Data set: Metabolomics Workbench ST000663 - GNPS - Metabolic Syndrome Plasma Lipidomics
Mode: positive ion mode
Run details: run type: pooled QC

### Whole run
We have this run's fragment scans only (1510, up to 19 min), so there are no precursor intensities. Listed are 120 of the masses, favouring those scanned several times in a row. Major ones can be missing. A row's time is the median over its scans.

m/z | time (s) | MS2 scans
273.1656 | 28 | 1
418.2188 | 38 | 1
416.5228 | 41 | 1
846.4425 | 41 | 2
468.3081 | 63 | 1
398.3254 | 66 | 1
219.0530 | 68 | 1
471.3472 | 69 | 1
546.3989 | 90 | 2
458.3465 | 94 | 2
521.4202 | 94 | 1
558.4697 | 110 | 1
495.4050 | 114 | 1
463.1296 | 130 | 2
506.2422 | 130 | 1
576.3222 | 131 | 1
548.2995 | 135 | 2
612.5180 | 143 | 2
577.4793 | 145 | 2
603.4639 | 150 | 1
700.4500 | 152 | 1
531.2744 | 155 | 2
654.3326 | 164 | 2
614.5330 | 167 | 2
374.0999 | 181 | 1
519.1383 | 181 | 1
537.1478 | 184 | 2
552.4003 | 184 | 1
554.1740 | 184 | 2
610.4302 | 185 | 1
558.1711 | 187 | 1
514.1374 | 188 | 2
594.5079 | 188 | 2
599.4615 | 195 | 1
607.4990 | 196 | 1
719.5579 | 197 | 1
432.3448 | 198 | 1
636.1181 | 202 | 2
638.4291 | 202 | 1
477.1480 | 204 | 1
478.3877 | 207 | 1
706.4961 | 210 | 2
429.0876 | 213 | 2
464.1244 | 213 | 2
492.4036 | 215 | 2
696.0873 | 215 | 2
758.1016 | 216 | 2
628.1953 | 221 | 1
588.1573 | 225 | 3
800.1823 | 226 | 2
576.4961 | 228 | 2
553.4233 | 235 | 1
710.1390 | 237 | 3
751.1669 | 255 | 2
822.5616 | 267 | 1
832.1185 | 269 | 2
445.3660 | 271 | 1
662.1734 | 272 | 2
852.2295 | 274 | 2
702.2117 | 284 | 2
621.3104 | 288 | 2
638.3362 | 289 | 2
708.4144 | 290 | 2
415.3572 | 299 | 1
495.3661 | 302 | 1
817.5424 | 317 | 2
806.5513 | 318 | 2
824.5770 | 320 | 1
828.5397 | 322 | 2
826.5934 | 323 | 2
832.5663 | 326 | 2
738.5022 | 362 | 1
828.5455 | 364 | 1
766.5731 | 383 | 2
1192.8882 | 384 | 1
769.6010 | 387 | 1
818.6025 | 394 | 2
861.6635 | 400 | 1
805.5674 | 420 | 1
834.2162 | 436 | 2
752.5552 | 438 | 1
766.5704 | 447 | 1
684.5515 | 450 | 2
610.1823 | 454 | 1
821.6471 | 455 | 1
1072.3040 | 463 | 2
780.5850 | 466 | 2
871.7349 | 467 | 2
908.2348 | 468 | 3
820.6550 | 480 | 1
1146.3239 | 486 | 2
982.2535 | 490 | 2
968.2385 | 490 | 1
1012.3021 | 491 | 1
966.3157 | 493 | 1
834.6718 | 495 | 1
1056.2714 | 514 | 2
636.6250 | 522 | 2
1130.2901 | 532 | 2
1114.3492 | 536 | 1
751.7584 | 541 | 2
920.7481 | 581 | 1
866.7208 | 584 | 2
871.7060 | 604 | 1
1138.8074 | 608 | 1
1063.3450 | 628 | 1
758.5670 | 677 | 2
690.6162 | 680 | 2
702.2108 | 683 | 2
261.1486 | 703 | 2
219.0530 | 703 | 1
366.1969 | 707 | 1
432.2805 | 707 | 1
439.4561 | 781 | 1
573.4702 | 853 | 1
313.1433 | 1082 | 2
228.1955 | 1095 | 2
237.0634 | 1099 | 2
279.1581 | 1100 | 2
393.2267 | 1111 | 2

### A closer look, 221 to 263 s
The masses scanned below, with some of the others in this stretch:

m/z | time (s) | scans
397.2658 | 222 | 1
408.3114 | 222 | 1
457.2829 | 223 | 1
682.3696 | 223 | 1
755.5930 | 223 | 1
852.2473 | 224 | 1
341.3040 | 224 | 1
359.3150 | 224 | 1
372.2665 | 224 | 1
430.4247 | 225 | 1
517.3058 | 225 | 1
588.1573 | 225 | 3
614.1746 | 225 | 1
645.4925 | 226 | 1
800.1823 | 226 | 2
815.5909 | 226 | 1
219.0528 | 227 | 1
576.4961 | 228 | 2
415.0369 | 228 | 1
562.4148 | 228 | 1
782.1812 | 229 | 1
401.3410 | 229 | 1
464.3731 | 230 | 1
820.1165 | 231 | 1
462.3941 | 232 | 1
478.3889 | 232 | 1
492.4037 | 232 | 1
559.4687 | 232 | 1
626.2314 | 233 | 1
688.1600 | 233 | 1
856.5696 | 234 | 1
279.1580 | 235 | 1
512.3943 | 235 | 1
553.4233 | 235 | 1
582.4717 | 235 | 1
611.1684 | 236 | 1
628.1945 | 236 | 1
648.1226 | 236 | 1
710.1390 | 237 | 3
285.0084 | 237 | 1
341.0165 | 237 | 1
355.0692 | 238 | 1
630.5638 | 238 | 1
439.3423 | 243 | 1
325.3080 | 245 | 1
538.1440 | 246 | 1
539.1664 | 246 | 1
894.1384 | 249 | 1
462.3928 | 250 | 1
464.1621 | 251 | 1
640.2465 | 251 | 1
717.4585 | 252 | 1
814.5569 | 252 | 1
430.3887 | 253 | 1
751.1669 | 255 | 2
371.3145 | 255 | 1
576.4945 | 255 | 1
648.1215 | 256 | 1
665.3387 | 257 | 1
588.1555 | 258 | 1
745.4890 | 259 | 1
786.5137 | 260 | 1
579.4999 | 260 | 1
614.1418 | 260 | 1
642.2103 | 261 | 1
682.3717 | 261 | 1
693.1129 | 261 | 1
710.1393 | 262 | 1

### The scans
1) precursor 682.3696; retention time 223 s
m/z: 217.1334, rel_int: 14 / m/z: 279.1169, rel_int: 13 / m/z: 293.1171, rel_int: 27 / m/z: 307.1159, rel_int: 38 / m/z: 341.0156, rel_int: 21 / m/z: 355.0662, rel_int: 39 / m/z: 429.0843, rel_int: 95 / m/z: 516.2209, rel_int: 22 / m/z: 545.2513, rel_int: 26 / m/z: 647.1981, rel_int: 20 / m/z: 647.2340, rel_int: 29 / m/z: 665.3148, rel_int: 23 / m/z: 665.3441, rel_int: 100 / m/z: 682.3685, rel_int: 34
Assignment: Neutral losses: NH3 to 665.3441.

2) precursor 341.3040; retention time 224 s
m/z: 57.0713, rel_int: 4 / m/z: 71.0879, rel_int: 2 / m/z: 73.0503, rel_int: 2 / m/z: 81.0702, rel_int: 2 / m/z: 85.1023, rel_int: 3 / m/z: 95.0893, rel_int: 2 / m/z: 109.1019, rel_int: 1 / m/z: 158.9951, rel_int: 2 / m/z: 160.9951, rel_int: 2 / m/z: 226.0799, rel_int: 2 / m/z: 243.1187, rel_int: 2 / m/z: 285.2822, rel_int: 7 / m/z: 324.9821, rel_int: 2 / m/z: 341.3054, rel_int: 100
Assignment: Ion formula C21H41O3+; adduct and structure open.

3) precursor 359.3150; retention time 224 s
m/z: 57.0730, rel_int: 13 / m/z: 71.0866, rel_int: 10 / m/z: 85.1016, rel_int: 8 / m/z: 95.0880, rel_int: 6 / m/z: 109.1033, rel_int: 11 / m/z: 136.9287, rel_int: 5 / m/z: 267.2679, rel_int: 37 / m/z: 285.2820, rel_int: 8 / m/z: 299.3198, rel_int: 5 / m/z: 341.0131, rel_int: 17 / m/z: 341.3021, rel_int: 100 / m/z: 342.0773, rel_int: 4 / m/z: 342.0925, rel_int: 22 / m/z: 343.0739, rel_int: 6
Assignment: Ion formula C21H43O4+; adduct and structure open. A better scan would help confirm this.

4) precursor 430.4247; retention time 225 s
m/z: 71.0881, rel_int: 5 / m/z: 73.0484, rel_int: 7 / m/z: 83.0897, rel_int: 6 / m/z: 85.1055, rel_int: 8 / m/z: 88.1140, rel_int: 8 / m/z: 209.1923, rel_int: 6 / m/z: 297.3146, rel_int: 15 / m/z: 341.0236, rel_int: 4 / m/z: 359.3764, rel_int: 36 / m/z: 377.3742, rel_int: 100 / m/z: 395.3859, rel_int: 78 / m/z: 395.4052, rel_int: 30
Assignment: Tentative composition C26H56NO3+.

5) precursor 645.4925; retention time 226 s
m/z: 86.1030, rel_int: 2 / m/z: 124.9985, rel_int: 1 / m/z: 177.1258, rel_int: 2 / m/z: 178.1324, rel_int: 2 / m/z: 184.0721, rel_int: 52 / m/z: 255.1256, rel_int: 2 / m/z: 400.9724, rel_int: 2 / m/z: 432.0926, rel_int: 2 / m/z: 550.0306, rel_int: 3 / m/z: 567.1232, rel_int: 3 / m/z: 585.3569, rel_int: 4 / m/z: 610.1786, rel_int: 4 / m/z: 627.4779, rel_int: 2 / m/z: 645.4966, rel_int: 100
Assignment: Level 3: SM 30:2;O2 | C35H69N2O6P | [M+H]+. Sum composition; the individual chains are not resolved.
Peak formulas, by exact mass: 645.4966 = C35H70N2O6P+ (precursor); 184.0721 = C5H15NO4P+

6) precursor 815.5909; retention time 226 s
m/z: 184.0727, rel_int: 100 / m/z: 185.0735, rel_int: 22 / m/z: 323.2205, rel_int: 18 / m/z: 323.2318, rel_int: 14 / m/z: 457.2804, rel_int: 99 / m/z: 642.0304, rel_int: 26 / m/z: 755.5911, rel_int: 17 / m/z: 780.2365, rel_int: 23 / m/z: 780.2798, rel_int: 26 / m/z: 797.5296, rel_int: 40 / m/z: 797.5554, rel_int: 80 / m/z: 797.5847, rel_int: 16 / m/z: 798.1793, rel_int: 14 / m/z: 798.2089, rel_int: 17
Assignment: Likely formula C44H80NO9P ([M+NH4]+, ion C44H84N2O9P+).

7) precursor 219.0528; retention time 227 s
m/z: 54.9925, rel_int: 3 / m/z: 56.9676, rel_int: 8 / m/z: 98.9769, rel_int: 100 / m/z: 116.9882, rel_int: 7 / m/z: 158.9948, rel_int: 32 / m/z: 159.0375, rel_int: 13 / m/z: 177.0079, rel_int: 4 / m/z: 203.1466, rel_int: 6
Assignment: Likely metal adduct ion.

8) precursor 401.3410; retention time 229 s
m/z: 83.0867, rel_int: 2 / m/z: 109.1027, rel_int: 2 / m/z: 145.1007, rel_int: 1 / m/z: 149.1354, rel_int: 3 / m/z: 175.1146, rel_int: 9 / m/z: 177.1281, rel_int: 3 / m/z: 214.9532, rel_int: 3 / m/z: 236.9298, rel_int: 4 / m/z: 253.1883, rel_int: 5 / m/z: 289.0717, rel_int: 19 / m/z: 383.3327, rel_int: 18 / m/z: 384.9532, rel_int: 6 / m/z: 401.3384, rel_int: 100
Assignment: Tentative composition C27H45O2+.

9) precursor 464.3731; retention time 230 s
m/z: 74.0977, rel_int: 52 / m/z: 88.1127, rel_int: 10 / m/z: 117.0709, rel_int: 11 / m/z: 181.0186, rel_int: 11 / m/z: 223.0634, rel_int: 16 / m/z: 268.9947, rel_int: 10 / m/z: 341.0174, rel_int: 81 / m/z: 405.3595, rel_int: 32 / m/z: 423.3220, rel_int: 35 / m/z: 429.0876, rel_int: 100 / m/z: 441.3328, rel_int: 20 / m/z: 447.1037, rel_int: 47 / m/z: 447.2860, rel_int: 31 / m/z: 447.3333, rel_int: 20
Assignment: Likely siloxane background ion.

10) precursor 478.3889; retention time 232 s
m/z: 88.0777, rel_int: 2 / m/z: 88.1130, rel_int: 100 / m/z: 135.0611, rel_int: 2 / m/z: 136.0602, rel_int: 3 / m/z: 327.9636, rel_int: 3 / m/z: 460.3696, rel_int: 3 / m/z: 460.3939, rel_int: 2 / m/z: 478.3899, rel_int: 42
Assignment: Tentative composition C29H52NO4+. Likely class: Steroids and steroid derivatives.
Peak formulas, by exact mass: 478.3899 = C29H52NO4+ (precursor); 88.1130 = C5H14N+

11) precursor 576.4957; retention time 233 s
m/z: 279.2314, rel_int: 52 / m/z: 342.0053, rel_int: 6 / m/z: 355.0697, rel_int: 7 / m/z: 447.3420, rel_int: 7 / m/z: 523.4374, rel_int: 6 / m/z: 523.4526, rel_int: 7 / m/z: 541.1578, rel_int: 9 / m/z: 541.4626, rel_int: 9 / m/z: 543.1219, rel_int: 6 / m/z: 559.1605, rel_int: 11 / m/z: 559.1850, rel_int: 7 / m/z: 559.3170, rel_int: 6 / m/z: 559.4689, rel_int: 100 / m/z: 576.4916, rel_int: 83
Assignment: Formula candidates: C36H66NO4+, score 0.85. Top candidate: [M+NH4]+ of C36H62O4. Under C36H66NO4+: peaks explained: 559.4689 C36H63O4+, 541.4626 C36H61O3+, 523.4526 C36H59O2+, 279.2314 C18H31O2+. Neutral losses: NH3 to 559.4689.

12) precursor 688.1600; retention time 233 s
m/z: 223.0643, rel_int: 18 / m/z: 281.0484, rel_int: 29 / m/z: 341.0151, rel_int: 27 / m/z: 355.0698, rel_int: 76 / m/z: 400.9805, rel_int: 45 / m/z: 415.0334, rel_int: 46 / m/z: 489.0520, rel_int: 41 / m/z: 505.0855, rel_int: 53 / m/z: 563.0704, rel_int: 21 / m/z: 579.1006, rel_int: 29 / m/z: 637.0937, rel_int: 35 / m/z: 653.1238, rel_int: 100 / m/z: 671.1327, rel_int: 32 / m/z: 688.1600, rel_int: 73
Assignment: Neutral losses: NH3 to 671.1327, H2O + NH3 to 653.1238.

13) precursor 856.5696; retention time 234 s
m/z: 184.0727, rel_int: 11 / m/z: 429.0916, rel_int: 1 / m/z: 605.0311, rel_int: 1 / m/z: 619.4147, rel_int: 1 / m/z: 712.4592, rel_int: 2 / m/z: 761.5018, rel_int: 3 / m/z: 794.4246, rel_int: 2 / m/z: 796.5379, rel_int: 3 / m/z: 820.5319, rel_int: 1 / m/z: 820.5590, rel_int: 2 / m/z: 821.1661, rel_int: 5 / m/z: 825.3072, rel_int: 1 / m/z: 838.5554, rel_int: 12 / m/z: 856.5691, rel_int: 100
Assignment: Tentative composition C46H83NO11P+.
Peak formulas, by exact mass: 856.5691 = C46H83NO11P+ (precursor); 838.5554 = C46H81NO10P+; 184.0727 = C5H15NO4P+

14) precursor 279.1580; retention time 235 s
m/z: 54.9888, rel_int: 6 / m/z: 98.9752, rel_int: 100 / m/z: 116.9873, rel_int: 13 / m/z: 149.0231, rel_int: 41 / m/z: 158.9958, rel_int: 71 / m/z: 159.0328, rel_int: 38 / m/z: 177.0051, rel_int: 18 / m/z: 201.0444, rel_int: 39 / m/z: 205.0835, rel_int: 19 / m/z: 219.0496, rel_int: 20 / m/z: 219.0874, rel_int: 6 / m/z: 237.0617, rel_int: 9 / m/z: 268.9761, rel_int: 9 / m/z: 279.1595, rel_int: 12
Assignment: Probably not a sample metabolite as such: calcium adduct ion, CaC10H27N2O4+.

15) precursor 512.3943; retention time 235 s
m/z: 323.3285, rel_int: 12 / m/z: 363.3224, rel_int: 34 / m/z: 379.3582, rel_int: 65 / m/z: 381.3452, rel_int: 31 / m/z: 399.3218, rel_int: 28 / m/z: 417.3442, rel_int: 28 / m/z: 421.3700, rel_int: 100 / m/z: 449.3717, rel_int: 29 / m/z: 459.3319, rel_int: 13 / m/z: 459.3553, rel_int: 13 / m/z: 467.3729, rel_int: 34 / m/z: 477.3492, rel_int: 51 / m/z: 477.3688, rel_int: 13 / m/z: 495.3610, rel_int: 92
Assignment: Neutral losses: CH3NO to 467.3729.

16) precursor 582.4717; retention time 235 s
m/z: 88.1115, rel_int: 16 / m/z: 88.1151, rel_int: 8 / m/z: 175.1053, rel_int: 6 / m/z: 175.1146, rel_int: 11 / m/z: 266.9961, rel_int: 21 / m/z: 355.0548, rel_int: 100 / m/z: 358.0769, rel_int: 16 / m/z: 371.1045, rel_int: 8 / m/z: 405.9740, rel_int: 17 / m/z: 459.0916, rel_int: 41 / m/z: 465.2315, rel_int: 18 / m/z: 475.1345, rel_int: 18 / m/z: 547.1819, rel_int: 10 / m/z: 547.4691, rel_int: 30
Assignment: Tentative composition C34H64NO6+. A better scan would help confirm this.

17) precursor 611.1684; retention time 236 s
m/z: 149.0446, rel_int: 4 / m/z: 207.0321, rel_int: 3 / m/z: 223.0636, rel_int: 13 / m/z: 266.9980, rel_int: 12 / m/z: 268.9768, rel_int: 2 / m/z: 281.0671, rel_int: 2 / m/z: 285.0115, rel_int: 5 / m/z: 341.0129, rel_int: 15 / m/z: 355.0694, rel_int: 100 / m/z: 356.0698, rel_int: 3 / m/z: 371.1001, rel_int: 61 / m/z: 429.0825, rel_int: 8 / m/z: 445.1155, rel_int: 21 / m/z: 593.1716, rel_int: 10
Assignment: Likely siloxane background ion.

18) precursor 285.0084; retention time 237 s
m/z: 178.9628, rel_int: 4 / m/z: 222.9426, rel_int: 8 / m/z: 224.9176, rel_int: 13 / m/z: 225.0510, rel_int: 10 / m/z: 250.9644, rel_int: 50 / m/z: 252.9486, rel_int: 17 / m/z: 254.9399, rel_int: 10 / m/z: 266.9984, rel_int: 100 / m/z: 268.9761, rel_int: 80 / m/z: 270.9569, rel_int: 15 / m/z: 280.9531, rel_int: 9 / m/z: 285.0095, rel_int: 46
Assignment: Likely inorganic or metal-containing ion.

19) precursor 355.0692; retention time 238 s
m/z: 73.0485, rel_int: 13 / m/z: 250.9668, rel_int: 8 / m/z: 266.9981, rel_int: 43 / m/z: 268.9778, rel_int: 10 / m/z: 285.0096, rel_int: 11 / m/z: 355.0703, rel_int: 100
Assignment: Likely siloxane background ion.

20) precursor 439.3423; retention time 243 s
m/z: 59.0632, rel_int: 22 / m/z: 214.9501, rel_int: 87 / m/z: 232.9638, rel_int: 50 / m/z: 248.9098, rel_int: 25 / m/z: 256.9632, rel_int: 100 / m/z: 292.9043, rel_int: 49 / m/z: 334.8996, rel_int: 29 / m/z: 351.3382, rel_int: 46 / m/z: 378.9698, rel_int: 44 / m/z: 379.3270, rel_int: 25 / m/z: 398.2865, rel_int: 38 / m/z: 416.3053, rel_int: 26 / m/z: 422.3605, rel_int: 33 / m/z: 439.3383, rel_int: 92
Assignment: Unassigned.

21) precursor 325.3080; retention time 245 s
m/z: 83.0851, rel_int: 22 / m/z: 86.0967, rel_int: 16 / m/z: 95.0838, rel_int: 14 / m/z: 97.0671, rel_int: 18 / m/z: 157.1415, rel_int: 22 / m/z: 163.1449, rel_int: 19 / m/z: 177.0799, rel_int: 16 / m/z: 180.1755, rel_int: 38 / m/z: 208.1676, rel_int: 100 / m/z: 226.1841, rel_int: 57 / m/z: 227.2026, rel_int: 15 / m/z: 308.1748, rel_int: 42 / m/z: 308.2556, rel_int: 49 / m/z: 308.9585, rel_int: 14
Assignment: Low-mass fragments fit 86.0967 C5H12N+, 83.0851 C6H11+.

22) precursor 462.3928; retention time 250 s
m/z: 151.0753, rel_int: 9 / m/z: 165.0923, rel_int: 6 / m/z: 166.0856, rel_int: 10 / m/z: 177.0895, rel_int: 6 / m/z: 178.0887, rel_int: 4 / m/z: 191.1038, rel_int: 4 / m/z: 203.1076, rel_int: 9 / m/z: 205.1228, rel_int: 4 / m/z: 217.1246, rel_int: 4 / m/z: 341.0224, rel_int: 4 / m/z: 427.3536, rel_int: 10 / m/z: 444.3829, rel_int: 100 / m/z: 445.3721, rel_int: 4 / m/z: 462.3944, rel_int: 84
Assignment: Tentative composition C29H52NO3+.
Peak formulas, by exact mass: 462.3944 = C29H52NO3+ (precursor); 444.3829 = C29H50NO2+; 203.1076 = C13H15O2+; 166.0856 = C9H12NO2+; 151.0753 = C9H11O2+

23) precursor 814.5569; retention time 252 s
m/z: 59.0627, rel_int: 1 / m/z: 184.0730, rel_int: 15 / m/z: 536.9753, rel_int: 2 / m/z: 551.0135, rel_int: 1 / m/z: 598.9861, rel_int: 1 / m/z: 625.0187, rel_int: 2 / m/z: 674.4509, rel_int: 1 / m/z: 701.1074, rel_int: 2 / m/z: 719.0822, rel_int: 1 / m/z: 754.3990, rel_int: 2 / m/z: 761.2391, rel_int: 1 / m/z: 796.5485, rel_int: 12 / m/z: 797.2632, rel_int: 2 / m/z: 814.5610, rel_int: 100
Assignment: Likely the lipid PC 36:4;O2 (C44H80NO10P, [M+H]+).
Peak formulas, by exact mass: 814.5610 = C44H81NO10P+ (precursor); 796.5485 = C44H79NO9P+; 674.4509 = C36H67O9P+•; 184.0730 = C5H15NO4P+

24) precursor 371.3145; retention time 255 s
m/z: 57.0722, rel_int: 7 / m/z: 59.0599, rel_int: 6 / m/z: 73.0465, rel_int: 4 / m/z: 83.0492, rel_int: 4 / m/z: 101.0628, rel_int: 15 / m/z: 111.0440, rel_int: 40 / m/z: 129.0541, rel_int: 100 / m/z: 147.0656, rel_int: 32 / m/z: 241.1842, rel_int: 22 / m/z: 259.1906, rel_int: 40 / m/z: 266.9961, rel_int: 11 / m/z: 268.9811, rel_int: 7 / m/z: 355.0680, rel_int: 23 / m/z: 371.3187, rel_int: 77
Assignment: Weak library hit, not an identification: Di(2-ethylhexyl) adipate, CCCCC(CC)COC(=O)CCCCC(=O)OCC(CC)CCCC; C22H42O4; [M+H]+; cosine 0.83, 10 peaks. Low-mass fragments fit 59.0599 C2H7N2+.

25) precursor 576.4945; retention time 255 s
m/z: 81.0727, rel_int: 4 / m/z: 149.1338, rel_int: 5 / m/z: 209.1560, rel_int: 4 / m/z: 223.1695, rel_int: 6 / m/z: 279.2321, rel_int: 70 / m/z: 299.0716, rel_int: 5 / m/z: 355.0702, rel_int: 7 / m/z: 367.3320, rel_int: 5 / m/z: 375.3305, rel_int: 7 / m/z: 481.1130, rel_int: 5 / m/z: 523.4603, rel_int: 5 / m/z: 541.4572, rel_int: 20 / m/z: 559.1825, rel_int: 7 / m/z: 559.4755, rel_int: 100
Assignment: Formula candidates: C36H66NO4+, score 0.30. Neutral losses: H2O + NH3 to 541.4572.

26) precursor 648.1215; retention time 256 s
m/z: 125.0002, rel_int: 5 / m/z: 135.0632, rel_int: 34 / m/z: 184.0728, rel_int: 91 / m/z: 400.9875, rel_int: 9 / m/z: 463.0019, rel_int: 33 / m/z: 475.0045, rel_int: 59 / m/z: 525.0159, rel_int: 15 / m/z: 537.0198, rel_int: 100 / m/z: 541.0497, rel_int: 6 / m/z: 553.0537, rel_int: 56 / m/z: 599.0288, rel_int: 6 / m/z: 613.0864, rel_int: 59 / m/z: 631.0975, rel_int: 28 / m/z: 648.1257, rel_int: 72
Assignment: Neutral losses: NH3 to 631.0975, H2O + NH3 to 613.0864.

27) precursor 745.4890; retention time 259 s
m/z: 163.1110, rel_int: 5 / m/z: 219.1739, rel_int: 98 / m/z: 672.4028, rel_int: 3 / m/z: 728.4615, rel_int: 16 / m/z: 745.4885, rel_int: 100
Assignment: Tentatively CC(C)(C)c1cc(Cn2c(=O)n(Cc3cc(C(C)(C)C)c(O)c(C(C)(C)C)c3)c(=O)n(Cc3cc(C(C)(C)C)c(O)c(C(C)(C)C)c3)c2=O)ccc1O (C44H61N3O6, [M+NH4]+). Likely class: Benzene and substituted derivatives.
Peak formulas, by exact mass: 745.4885 = C44H65N4O6+ (precursor); 728.4615 = C44H62N3O6+; 219.1739 = C15H23O+; 163.1110 = C11H15O+
Candidates for C44H61N3O6 [M+NH4]+, with the chance of each: 0.67 CC(C)(C)c1cc(Cn2c(=O)n(Cc3cc(C(C)(C)C)c(O)c(C(C)(C)C)c3)c(=O)n(Cc3cc(C(C)(C)C)c(O)c(C(C)(C)C)c3)c2=O)ccc1O; 0.33 something else

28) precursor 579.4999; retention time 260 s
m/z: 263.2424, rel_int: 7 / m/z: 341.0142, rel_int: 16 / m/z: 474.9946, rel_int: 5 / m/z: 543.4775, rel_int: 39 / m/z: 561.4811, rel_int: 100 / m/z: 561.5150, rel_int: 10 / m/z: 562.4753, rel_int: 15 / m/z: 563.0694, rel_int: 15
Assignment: Neutral losses: NH3 to 562.4753, 2 H2O to 543.4775.

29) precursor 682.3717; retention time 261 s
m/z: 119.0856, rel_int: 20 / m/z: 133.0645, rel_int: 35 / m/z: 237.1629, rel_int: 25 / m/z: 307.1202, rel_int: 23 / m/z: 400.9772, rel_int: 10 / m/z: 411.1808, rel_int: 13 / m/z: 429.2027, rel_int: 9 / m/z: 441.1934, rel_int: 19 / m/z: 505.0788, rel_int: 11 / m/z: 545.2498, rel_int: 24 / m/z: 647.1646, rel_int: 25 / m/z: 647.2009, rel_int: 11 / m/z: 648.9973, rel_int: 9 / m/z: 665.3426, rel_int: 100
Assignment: Formula candidates: C34H56N3O9S+, score 0.08. Low-mass fragments fit 119.0856 C9H11+.

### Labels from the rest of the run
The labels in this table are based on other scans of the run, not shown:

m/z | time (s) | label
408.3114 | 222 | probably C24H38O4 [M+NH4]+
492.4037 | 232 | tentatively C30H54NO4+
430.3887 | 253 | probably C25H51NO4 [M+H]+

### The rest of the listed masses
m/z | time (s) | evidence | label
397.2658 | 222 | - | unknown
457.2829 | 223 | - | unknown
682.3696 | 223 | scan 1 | unknown
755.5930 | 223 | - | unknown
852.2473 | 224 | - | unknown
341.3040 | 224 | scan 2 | probably C21H41O3+
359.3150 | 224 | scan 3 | probably C21H43O4+
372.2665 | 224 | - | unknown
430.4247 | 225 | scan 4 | tentatively C26H56NO3+
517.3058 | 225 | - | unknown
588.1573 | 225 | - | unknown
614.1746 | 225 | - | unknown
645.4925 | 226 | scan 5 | SM 30:2;O2, C35H69N2O6P [M+H]+
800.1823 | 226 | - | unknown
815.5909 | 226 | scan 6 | probably C44H80NO9P [M+NH4]+
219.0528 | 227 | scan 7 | probably a metal adduct ion
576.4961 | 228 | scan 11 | unknown
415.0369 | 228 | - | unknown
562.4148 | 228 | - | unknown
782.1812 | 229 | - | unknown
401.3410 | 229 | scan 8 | tentatively C27H45O2+
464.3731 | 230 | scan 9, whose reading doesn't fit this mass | unknown
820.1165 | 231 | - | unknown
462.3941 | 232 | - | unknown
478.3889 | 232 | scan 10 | tentatively C29H52NO4+
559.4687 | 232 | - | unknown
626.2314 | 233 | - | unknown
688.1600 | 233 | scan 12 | unknown
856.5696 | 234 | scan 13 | tentatively C46H83NO11P+
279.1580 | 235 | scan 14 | probably a calcium adduct ion
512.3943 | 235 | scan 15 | unknown
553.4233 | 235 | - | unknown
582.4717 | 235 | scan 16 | tentatively C34H64NO6+
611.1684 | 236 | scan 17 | probably a siloxane background ion
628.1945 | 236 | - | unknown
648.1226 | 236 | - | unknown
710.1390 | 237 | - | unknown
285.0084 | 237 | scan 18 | probably an inorganic or metal-containing ion
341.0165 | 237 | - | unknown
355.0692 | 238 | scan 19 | probably a siloxane background ion
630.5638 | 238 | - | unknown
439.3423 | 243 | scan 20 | unknown
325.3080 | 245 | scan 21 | unknown
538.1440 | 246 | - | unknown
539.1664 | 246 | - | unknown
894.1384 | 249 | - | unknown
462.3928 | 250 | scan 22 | tentatively C29H52NO3+
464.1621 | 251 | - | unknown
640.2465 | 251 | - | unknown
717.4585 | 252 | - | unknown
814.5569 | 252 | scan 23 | likely PC 36:4;O2, C44H80NO10P [M+H]+
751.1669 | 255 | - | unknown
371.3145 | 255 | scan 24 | unknown
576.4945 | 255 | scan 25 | unknown
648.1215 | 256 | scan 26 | unknown
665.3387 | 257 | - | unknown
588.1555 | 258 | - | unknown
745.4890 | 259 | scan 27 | tentatively CC(C)(C)c1cc(Cn2c(=O)n(Cc3cc(C(C)(C)C)c(O)c(C(C)(C)C)c3)c(=O)n(Cc3cc(C(C)(C)C)c(O)c(C(C)(C)C)c3)c2=O)ccc1O, C44H61N3O6 [M+NH4]+, usually a lab contaminant
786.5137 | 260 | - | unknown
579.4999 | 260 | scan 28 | unknown
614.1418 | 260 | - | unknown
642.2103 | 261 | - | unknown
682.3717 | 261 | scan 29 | unknown
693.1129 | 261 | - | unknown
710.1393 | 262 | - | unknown